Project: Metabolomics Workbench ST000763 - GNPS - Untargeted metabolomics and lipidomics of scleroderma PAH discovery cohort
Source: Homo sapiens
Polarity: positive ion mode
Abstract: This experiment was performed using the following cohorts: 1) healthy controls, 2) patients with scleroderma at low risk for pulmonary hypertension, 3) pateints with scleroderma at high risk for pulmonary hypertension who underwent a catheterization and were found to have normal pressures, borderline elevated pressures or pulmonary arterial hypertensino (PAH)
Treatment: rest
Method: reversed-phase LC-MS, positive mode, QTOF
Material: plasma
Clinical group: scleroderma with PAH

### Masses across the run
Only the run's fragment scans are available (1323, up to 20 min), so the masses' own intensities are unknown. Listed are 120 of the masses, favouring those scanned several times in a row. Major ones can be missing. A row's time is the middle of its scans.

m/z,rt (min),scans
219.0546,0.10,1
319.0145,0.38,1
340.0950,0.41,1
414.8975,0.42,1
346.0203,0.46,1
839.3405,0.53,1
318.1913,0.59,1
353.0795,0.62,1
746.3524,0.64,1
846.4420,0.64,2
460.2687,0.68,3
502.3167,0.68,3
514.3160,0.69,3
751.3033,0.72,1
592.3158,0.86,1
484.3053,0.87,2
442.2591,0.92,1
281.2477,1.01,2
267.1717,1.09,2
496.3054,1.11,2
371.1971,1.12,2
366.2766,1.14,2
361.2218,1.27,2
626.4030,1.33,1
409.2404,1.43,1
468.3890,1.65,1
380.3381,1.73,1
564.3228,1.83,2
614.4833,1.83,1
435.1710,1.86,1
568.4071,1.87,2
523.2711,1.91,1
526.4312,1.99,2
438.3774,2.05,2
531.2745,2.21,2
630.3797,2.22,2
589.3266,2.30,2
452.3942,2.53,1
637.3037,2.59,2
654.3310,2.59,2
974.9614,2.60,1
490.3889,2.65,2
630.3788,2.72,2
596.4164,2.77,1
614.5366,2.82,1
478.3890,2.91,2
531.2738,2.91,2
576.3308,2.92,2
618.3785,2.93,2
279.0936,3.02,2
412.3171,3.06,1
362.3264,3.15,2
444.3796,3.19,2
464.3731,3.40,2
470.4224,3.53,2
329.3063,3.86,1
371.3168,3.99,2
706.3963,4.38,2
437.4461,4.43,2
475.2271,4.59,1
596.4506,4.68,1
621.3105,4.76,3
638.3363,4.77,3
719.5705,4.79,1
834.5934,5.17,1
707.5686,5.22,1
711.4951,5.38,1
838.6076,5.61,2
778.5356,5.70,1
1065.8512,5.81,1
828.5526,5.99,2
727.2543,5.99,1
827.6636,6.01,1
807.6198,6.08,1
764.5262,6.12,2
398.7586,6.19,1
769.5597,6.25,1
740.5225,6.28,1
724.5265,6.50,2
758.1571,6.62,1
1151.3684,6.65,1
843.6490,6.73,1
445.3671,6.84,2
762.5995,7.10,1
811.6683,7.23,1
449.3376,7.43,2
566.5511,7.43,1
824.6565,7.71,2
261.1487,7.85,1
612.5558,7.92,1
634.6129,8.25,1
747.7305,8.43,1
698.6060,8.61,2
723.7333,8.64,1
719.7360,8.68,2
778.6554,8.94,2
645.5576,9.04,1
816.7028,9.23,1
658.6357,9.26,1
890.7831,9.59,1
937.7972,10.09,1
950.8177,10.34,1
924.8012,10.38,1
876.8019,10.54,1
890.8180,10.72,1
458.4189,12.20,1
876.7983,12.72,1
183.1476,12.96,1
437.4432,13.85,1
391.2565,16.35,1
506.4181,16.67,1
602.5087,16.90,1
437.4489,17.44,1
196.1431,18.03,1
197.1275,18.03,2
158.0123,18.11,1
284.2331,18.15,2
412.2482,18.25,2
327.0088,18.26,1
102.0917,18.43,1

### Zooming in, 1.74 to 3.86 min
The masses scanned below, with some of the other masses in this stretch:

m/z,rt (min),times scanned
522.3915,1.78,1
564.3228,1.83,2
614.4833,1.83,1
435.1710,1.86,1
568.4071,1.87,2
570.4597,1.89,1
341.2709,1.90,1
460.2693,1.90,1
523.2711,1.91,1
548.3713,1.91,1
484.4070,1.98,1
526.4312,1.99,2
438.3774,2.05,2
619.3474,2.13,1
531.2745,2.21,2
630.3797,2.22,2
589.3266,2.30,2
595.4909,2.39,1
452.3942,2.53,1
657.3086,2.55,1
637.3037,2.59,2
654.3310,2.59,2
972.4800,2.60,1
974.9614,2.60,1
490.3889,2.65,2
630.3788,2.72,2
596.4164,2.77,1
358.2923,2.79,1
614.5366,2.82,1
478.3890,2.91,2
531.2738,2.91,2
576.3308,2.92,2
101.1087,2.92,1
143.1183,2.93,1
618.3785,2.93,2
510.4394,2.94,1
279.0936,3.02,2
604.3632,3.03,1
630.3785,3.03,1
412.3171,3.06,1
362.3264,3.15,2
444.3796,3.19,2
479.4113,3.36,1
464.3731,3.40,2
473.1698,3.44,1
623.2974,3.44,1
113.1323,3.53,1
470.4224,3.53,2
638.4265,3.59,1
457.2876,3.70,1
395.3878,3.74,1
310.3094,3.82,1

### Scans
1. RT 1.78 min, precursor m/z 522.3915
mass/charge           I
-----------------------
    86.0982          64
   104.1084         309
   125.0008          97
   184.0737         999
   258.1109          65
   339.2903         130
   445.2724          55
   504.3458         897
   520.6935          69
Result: A weak lead: LPC O-19:1, C27H56NO6P, [M+H]+. (p = 0.72).
Fragment ions: 104.1084 = C5H14NO+ | 125.0008 = C2H6O4P+ | 184.0737 = C5H15NO4P+ | 258.1109 = C8H21NO6P+ | 339.2903 = C21H39O3+

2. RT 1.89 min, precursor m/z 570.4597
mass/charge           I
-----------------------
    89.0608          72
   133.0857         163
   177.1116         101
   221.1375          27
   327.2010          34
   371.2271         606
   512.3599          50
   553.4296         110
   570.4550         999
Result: C29H64NO9+; most likely C29H60O9 as [M+NH4]+. No structure assigned. (p = 0.96). Class: Organooxygen compounds.
Fragment ions: 89.0608 = C4H9O2+ | 133.0857 = C6H13O3+ | 177.1116 = C8H17O4+ | 221.1375 = C10H21O5+ | 327.2010 = C14H31O8+ | 371.2271 = C16H35O9+ | 553.4296 = C29H61O9+ | 570.4550 = C29H64NO9+ (precursor)
Ranked candidates for C29H60O9 [M+NH4]+: CCCCCCCCCCCC(C)OCCOCCOCCOCCOCCOCCOCCOCCO 0.23 | CCCCCCCCCCCCCOCCOCCOCCOCCOCCOCCOCCOCCO 0.06 | CCCCCCC(CCCCCC)OCCOCCOCCOCCOCCOCCOCCOCCO (in silico) 0.03 | not listed 0.68

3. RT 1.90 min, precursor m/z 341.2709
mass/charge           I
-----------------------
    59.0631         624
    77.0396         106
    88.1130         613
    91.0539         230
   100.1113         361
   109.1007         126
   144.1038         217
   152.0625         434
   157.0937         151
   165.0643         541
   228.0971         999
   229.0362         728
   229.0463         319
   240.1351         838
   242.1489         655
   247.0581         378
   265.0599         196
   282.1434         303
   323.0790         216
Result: Low-mass fragments fit 100.1113 C6H14N+, 91.0539 C7H7+, 88.1130 C5H14N+, 77.0396 C6H5+. Formula: undetermined. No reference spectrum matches.

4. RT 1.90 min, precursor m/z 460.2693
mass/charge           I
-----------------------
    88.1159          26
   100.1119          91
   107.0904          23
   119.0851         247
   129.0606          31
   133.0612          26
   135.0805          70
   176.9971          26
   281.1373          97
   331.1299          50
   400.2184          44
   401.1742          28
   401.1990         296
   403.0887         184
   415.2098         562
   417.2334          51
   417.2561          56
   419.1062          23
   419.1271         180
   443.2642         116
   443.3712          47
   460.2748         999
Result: Losses from the precursor: C3H9N to 401.1990. Low-mass fragments fit 119.0851 C9H11+, 100.1119 C6H14N+. Tentative formulas, best first: C26H38NO6+ 0.31. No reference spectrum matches.

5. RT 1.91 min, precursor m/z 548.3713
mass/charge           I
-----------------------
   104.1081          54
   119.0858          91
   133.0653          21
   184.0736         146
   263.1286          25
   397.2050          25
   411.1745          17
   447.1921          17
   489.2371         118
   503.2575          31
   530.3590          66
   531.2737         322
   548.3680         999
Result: lysophosphatidylcholine; LPC 20:2; C28H54NO7P; [M+H]+.
Fragment ions: 104.1081 = C5H14NO+ | 119.0858 = C9H11+ | 133.0653 = C9H9O+ | 184.0736 = C5H15NO4P+ | 263.1286 = C15H19O4+ | 530.3590 = C28H53NO6P+ | 548.3680 = C28H55NO7P+ (precursor)

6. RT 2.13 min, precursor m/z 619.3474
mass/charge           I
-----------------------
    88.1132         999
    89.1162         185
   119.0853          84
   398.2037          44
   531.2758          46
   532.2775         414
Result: Low-mass fragments fit 119.0853 C9H11+, 88.1132 C5H14N+. Formula: undetermined. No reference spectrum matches.

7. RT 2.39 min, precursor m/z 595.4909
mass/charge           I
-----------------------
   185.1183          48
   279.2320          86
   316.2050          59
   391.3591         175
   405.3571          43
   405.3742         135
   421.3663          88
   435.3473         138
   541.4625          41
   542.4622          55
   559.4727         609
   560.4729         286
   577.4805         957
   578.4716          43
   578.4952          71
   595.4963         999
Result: Composition C36H67O6+; not identified further. (p = 0.95).
Fragment ions: 185.1183 = C10H17O3+ | 279.2320 = C18H31O2+ | 391.3591 = C26H47O2+ | 405.3571 = C23H49O5+ | 405.3742 = C27H49O2+ | 421.3663 = C27H49O3+ | 435.3473 = C27H47O4+ | 541.4625 = C36H61O3+ | 559.4727 = C36H63O4+ | 577.4805 = C36H65O5+ | 595.4963 = C36H67O6+ (precursor)

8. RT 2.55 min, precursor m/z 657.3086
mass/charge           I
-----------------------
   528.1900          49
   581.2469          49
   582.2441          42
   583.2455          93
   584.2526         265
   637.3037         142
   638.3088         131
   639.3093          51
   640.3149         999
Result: Losses from the precursor: HF to 637.3037. Formula: undetermined. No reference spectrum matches.

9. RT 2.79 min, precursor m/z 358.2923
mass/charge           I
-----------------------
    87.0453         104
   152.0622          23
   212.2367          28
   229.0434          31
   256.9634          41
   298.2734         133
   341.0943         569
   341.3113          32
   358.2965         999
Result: Ion formula probably C20H40NO4+.

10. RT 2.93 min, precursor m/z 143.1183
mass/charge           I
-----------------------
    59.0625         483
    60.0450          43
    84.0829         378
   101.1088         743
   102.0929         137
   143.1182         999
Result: Ion formula probably C7H15N2O+. This spectrum alone may not be enough to confirm it.

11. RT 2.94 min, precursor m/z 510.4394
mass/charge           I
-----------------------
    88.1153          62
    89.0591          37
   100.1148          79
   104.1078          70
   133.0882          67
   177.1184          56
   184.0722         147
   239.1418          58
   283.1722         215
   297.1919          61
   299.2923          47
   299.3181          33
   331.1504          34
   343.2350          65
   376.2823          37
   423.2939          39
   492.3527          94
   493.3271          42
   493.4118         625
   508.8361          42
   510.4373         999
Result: Losses from the precursor: NH3 to 493.4118. Low-mass fragments fit 104.1078 C5H14NO+, 89.0591 C4H9O2+. Formula: undetermined. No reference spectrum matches.

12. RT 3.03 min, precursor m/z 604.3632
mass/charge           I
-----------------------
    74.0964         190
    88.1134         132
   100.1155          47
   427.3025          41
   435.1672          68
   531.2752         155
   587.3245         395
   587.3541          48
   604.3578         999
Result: Low-mass fragments fit 88.1134 C5H14N+, 74.0964 C4H12N+. Tentative formulas, best first: C37H50NO6+ 0.25; C30H55NO9P+ 0.09. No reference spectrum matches.

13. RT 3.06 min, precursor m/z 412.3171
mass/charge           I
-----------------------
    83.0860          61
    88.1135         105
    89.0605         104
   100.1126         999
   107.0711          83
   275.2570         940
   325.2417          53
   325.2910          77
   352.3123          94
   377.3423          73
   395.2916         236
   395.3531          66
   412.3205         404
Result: Formula C22H41N3O4 ([M+H]+), rings plus double bonds: 4. No structure assigned.
Fragment ions: 83.0860 = C6H11+ | 100.1126 = C6H14N+ | 107.0711 = C4H11O3+ | 395.2916 = C22H39N2O4+ | 412.3205 = C22H42N3O4+ (precursor)

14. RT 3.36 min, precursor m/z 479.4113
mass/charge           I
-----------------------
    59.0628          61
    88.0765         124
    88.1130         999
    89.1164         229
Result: Low-mass fragments fit 88.1130 C5H14N+, 88.0765 C4H10NO+. Formula: undetermined. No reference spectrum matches.

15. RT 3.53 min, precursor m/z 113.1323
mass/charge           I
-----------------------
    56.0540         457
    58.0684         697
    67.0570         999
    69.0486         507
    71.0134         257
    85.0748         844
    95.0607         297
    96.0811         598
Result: Ion formula probably C8H17+.

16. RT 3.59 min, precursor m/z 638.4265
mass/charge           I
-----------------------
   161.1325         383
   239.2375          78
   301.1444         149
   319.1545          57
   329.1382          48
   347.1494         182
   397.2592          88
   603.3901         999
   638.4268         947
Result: Composition C35H60NO9+; not identified further. (p = 0.92).
Fragment ions: 161.1325 = C12H17+ | 239.2375 = C16H31O+ | 301.1444 = C18H21O4+ | 319.1545 = C18H23O5+ | 329.1382 = C19H21O5+ | 347.1494 = C19H23O6+ | 397.2592 = C22H37O6+ | 603.3901 = C35H55O8+ | 638.4268 = C35H60NO9+ (precursor)

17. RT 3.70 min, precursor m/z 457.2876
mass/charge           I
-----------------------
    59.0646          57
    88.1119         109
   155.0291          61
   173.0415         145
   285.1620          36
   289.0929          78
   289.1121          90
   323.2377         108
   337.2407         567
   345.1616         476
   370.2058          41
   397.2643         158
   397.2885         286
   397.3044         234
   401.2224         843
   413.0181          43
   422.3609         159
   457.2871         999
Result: Ion formula probably C28H42O3P+. This scan alone may not settle the call. (p = 0.69).
Fragment ions: 285.1620 = C15H26O3P+ | 345.1616 = C20H26O3P+ | 401.2224 = C24H34O3P+ | 457.2871 = C28H42O3P+ (precursor)
Ranked candidates for C28H41O3P [M+H]+: CC(C)(C)c1cc(C(C)(C)C)c2op(O)oc3c(C(C)(C)C)cc(C(C)(C)C)cc3c2c1 0.17 | not listed 0.83

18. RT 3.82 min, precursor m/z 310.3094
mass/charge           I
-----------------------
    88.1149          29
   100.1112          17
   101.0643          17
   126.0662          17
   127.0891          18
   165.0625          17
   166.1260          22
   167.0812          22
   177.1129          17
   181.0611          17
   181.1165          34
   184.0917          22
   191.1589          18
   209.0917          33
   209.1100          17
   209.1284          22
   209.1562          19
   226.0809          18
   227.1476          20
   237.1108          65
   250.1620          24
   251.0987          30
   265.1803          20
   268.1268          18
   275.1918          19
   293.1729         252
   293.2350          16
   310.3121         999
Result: Formula: undetermined. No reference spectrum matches.

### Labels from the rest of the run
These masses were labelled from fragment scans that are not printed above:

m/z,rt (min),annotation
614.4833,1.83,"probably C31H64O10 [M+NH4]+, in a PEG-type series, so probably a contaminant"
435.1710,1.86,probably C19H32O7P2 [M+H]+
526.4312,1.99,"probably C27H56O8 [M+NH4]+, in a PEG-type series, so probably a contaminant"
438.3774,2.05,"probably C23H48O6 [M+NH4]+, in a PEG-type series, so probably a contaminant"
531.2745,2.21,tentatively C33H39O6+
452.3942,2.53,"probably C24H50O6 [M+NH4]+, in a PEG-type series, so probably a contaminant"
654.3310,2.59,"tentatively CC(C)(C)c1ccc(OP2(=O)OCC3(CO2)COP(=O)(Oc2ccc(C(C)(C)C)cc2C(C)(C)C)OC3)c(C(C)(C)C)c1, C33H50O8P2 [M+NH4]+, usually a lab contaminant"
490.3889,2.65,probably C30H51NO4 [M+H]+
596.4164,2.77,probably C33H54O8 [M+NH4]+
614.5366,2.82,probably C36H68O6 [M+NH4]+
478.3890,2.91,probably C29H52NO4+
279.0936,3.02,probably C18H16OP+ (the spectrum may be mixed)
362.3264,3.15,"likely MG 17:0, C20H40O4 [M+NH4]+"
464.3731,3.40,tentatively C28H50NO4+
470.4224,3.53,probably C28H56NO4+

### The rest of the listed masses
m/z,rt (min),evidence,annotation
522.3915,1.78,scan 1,"tentatively LPC O-19:1, C27H56NO6P [M+H]+"
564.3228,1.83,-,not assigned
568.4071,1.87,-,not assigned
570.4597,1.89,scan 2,"probably C29H60O9 [M+NH4]+, in a PEG-type series, so probably a contaminant"
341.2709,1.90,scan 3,not assigned
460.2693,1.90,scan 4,not assigned
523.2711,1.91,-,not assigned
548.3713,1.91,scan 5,"LPC 20:2, C28H54NO7P [M+H]+"
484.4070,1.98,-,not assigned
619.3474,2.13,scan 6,not assigned
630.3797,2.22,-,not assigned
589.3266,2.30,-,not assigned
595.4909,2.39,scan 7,C36H67O6+
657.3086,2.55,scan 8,not assigned
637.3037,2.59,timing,"probably [M+H]+ of the molecule that gives 654.3310 (C33H50O8P2), usually a lab contaminant"
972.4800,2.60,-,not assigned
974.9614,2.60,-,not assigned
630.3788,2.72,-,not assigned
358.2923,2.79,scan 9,tentatively C20H40NO4+
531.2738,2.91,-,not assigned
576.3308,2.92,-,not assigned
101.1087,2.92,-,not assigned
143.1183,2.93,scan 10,tentatively C7H15N2O+
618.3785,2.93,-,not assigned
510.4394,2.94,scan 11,not assigned
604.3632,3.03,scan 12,not assigned
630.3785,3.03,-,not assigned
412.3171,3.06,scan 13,probably C22H41N3O4 [M+H]+
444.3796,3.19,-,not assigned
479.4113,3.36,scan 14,not assigned
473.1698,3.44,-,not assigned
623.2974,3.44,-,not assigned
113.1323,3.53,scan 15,tentatively C8H17+
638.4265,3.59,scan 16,C35H60NO9+
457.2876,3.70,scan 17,tentatively C28H42O3P+
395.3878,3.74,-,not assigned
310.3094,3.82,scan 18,not assigned

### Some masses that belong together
- At 2.59 min, 2 masses probably come from one molecule, tentatively CC(C)(C)c1ccc(OP2(=O)OCC3(CO2)COP(=O)(Oc2ccc(C(C)(C)C)cc2C(C)(C)C)OC3)c(C(C)(C)C)c1 (C33H50O8P2), usually a lab contaminant: 654.3310 [M+NH4]+ and 637.3037 [M+H]+.